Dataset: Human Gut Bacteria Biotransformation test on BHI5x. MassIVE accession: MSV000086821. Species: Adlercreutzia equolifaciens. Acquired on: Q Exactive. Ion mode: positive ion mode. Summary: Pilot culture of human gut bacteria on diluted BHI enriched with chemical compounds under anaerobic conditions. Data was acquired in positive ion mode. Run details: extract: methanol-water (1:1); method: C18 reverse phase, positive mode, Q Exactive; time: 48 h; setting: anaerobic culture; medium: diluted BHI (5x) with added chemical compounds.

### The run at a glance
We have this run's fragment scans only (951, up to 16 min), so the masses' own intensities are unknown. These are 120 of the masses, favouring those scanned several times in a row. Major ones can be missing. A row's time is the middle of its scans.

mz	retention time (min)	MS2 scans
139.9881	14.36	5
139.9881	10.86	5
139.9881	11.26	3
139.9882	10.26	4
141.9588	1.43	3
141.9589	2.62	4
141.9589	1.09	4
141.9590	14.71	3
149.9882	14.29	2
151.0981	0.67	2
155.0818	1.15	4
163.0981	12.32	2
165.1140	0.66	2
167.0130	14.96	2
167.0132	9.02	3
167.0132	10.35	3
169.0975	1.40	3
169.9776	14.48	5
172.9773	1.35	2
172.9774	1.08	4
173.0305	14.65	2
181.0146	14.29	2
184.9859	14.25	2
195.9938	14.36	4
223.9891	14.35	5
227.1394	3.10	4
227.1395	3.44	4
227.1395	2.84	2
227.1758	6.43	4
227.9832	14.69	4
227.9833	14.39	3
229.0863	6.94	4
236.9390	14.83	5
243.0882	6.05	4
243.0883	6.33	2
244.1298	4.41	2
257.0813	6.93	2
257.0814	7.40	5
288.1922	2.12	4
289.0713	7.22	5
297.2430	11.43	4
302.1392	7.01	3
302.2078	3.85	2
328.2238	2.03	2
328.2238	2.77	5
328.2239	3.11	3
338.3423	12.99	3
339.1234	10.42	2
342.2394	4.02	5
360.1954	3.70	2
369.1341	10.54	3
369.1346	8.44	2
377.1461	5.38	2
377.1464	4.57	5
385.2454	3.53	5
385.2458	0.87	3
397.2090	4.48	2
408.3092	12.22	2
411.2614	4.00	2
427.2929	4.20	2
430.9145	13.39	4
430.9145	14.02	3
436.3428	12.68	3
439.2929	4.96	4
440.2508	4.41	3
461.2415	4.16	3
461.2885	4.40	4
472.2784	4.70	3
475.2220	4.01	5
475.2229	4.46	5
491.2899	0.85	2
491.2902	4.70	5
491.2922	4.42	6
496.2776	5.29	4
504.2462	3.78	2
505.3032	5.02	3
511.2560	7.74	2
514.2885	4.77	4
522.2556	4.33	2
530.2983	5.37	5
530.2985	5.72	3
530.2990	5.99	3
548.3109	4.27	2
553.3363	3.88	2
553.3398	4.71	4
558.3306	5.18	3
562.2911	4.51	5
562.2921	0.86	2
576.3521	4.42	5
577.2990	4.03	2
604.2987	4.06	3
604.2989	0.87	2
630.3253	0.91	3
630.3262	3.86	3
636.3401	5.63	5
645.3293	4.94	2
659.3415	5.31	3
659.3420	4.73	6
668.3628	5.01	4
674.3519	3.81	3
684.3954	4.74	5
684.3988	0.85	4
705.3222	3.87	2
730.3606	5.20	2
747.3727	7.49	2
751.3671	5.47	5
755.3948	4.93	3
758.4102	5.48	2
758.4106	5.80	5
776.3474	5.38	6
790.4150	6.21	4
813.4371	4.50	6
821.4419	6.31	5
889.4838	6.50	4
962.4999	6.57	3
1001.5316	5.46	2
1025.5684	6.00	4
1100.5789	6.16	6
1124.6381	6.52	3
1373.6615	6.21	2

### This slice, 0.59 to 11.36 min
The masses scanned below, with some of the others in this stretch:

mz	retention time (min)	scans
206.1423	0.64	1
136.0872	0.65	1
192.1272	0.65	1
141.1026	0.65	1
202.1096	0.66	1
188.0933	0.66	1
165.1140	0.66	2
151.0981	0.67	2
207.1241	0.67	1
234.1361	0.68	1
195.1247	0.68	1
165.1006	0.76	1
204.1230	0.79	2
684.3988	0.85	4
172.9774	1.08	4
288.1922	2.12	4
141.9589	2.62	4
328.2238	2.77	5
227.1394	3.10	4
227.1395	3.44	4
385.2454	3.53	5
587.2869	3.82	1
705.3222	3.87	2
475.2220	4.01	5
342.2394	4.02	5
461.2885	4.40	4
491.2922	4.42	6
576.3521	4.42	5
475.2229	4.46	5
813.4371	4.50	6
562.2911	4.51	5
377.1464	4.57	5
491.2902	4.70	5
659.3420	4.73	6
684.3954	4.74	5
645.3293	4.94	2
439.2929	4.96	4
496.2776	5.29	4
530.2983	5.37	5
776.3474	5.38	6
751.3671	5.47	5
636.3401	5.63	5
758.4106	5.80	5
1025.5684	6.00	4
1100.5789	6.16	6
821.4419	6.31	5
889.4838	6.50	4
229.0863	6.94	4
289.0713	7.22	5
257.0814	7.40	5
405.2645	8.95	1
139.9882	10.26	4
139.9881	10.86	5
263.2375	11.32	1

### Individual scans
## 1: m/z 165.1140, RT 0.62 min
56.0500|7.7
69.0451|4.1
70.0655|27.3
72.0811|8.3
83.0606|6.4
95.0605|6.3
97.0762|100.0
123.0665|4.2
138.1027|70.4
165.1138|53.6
The ion is C8H13N4+. (p = 0.99).
Peak assignments:
- m/z 56.0500 C3H6N+
- m/z 69.0451 C3H5N2+
- m/z 70.0655 C4H8N+
- m/z 72.0811 C4H10N+
- m/z 83.0606 C4H7N2+
- m/z 95.0605 C5H7N2+
- m/z 97.0762 C5H9N2+
- m/z 123.0665 C5H7N4+
- m/z 138.1027 C7H12N3+
- m/z 165.1138 C8H13N4+ precursor

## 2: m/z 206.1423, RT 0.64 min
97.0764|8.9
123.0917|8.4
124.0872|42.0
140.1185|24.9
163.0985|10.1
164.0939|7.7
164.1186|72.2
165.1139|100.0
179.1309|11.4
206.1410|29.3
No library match. No formula scored well. Precursor loses HCN to 179.1309. By mass alone: 165.1139 C8H13N4+, 164.1186 C9H14N3+, 163.0985 C8H11N4+, 124.0872 C6H10N3+, 97.0764 C5H9N2+.

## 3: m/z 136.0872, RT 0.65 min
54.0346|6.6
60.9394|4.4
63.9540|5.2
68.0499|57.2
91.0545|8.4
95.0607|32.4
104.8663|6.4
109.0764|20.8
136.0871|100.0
The ion is C7H10N3+. (p = 1.00).
Peak assignments:
- m/z 54.0346 C3H4N+
- m/z 68.0499 C4H6N+
- m/z 95.0607 C5H7N2+
- m/z 109.0764 C6H9N2+
- m/z 136.0871 C7H10N3+ precursor

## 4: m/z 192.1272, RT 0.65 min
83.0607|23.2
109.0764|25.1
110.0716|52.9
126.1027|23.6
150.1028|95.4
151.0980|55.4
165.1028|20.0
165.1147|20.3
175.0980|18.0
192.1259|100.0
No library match. No formula scored well. By mass alone: 165.1028 C9H13N2O+.

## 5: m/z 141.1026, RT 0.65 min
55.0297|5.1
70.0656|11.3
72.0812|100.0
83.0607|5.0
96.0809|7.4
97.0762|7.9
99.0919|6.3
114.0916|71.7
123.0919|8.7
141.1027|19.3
The ion is C7H13N2O+. (p = 0.99).
Peak assignments:
- m/z 55.0297 C2H3N2+
- m/z 70.0656 C4H8N+
- m/z 72.0812 C4H10N+
- m/z 83.0607 C4H7N2+
- m/z 96.0809 C6H10N+
- m/z 97.0762 C5H9N2+
- m/z 99.0919 C5H11N2+
- m/z 114.0916 C6H12NO+
- m/z 123.0919 C7H11N2+
- m/z 141.1027 C7H13N2O+ precursor

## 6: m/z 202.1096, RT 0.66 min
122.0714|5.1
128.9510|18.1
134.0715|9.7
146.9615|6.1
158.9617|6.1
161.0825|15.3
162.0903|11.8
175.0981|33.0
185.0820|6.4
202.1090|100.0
Tentative composition C10H12N5+. This ion alone may not settle the call. (p = 0.88).
Peak assignments:
- m/z 122.0714 C6H8N3+
- m/z 134.0715 C7H8N3+
- m/z 161.0825 C8H9N4+
- m/z 162.0903 C8H10N4+•
- m/z 175.0981 C9H11N4+
- m/z 185.0820 C10H9N4+
- m/z 202.1090 C10H12N5+ precursor

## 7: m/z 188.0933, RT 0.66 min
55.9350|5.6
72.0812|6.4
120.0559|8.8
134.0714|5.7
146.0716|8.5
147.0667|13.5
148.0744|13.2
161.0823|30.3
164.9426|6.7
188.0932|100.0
The ion is C9H10N5+. (p = 0.98).
Peak assignments:
- m/z 120.0559 C6H6N3+
- m/z 134.0714 C7H8N3+
- m/z 146.0716 C8H8N3+
- m/z 147.0667 C7H7N4+
- m/z 148.0744 C7H8N4+•
- m/z 161.0823 C8H9N4+
- m/z 188.0932 C9H10N5+ precursor

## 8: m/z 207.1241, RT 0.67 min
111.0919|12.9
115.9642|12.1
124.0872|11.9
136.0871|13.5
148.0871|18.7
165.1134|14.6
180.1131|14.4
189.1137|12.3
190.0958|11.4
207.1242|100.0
Tentative composition C10H15N4O+. This ion alone may not settle the call. (p = 0.85).
Peak assignments:
- m/z 111.0919 C6H11N2+
- m/z 124.0872 C6H10N3+
- m/z 136.0871 C7H10N3+
- m/z 148.0871 C8H10N3+
- m/z 165.1134 C8H13N4+
- m/z 180.1131 C9H14N3O+
- m/z 189.1137 C10H13N4+
- m/z 207.1242 C10H15N4O+ precursor

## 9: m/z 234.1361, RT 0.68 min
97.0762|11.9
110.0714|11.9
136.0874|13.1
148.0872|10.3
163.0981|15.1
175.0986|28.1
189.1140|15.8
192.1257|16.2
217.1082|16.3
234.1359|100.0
The ion is C11H16N5O+. This ion alone may not settle the call. (p = 0.93).
Peak assignments:
- m/z 97.0762 C5H9N2+
- m/z 110.0714 C5H8N3+
- m/z 136.0874 C7H10N3+
- m/z 148.0872 C8H10N3+
- m/z 163.0981 C8H11N4+
- m/z 175.0986 C9H11N4+
- m/z 189.1140 C10H13N4+
- m/z 217.1082 C11H13N4O+
- m/z 234.1359 C11H16N5O+ precursor

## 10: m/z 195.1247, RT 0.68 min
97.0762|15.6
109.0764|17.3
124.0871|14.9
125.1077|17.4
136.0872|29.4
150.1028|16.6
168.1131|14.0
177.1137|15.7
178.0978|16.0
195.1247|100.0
Tentative composition C9H15N4O+. (p = 0.54).
Peak assignments:
- m/z 97.0762 C5H9N2+
- m/z 109.0764 C6H9N2+
- m/z 124.0871 C6H10N3+
- m/z 125.1077 C7H13N2+
- m/z 136.0872 C7H10N3+
- m/z 150.1028 C8H12N3+
- m/z 168.1131 C8H14N3O+
- m/z 178.0978 C9H12N3O+
- m/z 195.1247 C9H15N4O+ precursor

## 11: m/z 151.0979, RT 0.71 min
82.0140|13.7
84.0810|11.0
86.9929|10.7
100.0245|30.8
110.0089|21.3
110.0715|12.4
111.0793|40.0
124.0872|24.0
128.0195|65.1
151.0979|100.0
The ion is C7H11N4+. A better scan would help confirm this.

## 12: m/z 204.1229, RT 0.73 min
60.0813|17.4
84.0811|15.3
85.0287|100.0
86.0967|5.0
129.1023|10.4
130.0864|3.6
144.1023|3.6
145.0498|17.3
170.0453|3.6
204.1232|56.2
Formula C9H17NO4, ion [M+H]+. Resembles Acetylcarnitine (C(CC(=O)[O-])(C[N+](C)(C)C)OC(C)=O) but not peak for peak; possibly an isomer. Belongs to Fatty Acyls.
Peak assignments:
- m/z 60.0813 C3H10N+
- m/z 84.0811 C5H10N+
- m/z 85.0287 C4H5O2+
- m/z 144.1023 C7H14NO2+
- m/z 145.0498 C6H9O4+
- m/z 204.1232 C9H18NO4+ precursor

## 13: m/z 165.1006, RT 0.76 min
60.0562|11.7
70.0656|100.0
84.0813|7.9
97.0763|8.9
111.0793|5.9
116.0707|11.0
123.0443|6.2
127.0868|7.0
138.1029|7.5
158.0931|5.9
C9H13N2O+; most likely C9H12N2O as [M+H]+. No structure assigned. (p = 0.83).
Peak assignments:
- m/z 70.0656 C4H8N+
- m/z 84.0813 C5H10N+
- m/z 97.0763 C5H9N2+
- m/z 127.0868 C6H11N2O+

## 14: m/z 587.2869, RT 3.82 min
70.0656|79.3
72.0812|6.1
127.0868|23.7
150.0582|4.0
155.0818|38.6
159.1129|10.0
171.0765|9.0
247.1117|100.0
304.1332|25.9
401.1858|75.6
C25H43N6O8S+; most likely C25H42N6O8S as [M+H]+. No structure assigned. (p = 0.85).
Peak assignments:
- m/z 70.0656 C4H8N+
- m/z 72.0812 C4H10N+
- m/z 127.0868 C6H11N2O+
- m/z 155.0818 C7H11N2O2+
- m/z 159.1129 C7H15N2O2+
- m/z 171.0765 C7H11N2O3+
- m/z 401.1858 C17H29N4O5S+

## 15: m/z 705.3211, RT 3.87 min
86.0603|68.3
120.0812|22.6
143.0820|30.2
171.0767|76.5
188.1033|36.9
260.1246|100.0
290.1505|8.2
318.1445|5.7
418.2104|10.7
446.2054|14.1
C31H45N8O11+; most likely C31H44N8O11 as [M+H]+. No structure assigned. (p = 0.90).
Peak assignments:
- m/z 86.0603 C4H8NO+
- m/z 120.0812 C8H10N+
- m/z 143.0820 C6H11N2O2+
- m/z 171.0767 C7H11N2O3+
- m/z 188.1033 C7H14N3O3+
- m/z 260.1246 C10H18N3O5+
- m/z 290.1505 C15H20N3O3+
- m/z 318.1445 C16H20N3O4+

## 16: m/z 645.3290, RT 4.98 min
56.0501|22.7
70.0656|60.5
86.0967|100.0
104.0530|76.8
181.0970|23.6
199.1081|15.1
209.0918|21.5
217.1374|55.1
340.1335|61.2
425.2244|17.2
C28H49N6O9S+; most likely C28H48N6O9S as [M+H]+. No structure assigned. (p = 0.91). Class: Polypeptides.
Peak assignments:
- m/z 56.0501 C3H6N+
- m/z 70.0656 C4H8N+
- m/z 86.0967 C5H12N+
- m/z 104.0530 C4H10NS+
- m/z 181.0970 C9H13N2O2+
- m/z 199.1081 C9H15N2O3+
- m/z 209.0918 C10H13N2O3+
- m/z 217.1374 C10H21N2OS+
- m/z 425.2244 C16H33N4O9+

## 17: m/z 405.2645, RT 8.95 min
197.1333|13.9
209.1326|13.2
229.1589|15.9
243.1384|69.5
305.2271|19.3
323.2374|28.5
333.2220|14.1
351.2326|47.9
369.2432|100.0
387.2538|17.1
C24H37O5+; most likely C24H36O5 as [M+H]+. No structure assigned. (p = 0.94). Class: Steroids and steroid derivatives.
Peak assignments:
- m/z 197.1333 C15H17+
- m/z 209.1326 C16H17+
- m/z 229.1589 C16H21O+
- m/z 243.1384 C16H19O2+
- m/z 305.2271 C23H29+
- m/z 323.2374 C23H31O+
- m/z 333.2220 C24H29O+
- m/z 351.2326 C24H31O2+
- m/z 369.2432 C24H33O3+
- m/z 387.2538 C24H35O4+
Possible structures (probability):
- 7beta-hydroxy-3,12-dioxo-5beta-cholan-24-oate, CC(CCC(=O)O)C1CCC2C3C(O)CC4CC(=O)CCC4(C)C3CC(=O)C12C as [M+H]+, p=0.17
- 3alpha,12alpha-Dihydroxy-6-oxo-5beta-chol-7-en-24-oic Acid, CC(CCC(=O)O)C1CCC2C3=CC(=O)C4CC(O)CCC4(C)C3CC(O)C21C as [M+H]+, p=0.11
- CC(CCC(=O)O)C1CCC2C3C(O)CC4CC(O)CCC4(C)C3C(=O)C(O)C12C as [M+H-H2O]+, p=0.04
- CC12CCC(O)CC1CC(=O)C1(C)C2CC(=O)C2(C)C(CCCC(=O)O)CCC21 as [M+H]+, p=0.03
- none of these, p=0.65

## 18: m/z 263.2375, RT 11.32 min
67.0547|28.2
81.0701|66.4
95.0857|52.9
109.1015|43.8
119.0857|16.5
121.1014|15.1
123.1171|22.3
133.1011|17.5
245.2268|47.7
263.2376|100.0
The ion is C18H31O+. (p = 1.00). Class: Fatty Acyls.
Peak assignments:
- m/z 67.0547 C5H7+
- m/z 81.0701 C6H9+
- m/z 95.0857 C7H11+
- m/z 109.1015 C8H13+
- m/z 119.0857 C9H11+
- m/z 121.1014 C9H13+
- m/z 123.1171 C9H15+
- m/z 133.1011 C10H13+
- m/z 245.2268 C18H29+
- m/z 263.2376 C18H31O+ precursor

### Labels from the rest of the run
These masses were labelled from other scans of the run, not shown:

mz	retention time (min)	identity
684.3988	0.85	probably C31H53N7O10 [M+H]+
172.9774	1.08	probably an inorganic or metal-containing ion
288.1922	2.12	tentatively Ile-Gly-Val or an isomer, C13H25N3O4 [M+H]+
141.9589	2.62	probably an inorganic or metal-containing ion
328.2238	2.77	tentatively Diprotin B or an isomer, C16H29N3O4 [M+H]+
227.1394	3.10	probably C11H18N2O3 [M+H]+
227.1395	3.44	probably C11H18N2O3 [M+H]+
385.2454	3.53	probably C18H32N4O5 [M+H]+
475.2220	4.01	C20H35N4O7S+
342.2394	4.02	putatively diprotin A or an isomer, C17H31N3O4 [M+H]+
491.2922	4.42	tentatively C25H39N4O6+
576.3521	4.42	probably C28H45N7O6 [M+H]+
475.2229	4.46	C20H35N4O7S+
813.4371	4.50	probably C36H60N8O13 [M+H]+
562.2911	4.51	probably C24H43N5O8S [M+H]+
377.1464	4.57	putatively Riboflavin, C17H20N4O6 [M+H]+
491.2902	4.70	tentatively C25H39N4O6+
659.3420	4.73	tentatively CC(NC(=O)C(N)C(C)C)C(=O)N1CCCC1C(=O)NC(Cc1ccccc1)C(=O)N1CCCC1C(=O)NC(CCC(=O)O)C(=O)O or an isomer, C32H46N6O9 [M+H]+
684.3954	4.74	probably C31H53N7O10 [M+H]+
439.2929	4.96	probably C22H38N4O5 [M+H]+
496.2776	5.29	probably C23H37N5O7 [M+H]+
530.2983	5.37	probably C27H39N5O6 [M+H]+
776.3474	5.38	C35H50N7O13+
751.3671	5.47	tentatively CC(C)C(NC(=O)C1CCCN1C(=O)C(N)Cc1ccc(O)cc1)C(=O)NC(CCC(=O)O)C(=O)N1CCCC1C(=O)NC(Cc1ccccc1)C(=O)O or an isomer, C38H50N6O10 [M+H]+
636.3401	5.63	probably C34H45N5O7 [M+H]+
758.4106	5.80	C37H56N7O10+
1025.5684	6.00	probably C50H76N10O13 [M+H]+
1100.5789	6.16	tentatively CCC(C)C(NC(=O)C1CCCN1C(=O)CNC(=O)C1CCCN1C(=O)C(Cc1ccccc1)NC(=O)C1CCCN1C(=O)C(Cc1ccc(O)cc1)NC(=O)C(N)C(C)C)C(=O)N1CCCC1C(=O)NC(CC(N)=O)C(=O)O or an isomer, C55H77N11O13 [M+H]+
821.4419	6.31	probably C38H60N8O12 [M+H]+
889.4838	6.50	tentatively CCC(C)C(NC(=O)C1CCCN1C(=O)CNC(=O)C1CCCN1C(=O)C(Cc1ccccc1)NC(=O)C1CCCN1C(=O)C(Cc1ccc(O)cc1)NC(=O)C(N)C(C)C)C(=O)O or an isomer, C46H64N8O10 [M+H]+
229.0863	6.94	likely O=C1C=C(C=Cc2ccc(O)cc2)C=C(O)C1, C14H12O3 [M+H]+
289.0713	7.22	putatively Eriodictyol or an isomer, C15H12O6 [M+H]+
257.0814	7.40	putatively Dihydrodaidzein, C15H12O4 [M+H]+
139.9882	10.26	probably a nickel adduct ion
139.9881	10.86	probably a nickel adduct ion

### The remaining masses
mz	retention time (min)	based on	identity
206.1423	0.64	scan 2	no label
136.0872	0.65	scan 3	C7H10N3+
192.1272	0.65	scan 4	no label
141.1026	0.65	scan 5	C7H13N2O+
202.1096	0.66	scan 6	tentatively C10H12N5+
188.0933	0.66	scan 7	C9H10N5+
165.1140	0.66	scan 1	C8H13N4+
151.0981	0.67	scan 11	probably C7H11N4+
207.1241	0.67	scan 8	tentatively C10H15N4O+
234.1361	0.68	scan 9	probably C11H16N5O+
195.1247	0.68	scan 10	tentatively C9H15N4O+
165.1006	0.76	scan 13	probably C9H12N2O [M+H]+
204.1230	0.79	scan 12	tentatively Acetylcarnitine or an isomer, C9H17NO4 [M+H]+
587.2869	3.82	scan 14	probably C25H42N6O8S [M+H]+
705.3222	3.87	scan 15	probably C31H44N8O11 [M+H]+
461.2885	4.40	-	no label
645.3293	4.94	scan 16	probably C28H48N6O9S [M+H]+
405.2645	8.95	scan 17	probably C24H36O5 [M+H]+
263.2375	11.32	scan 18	C18H31O+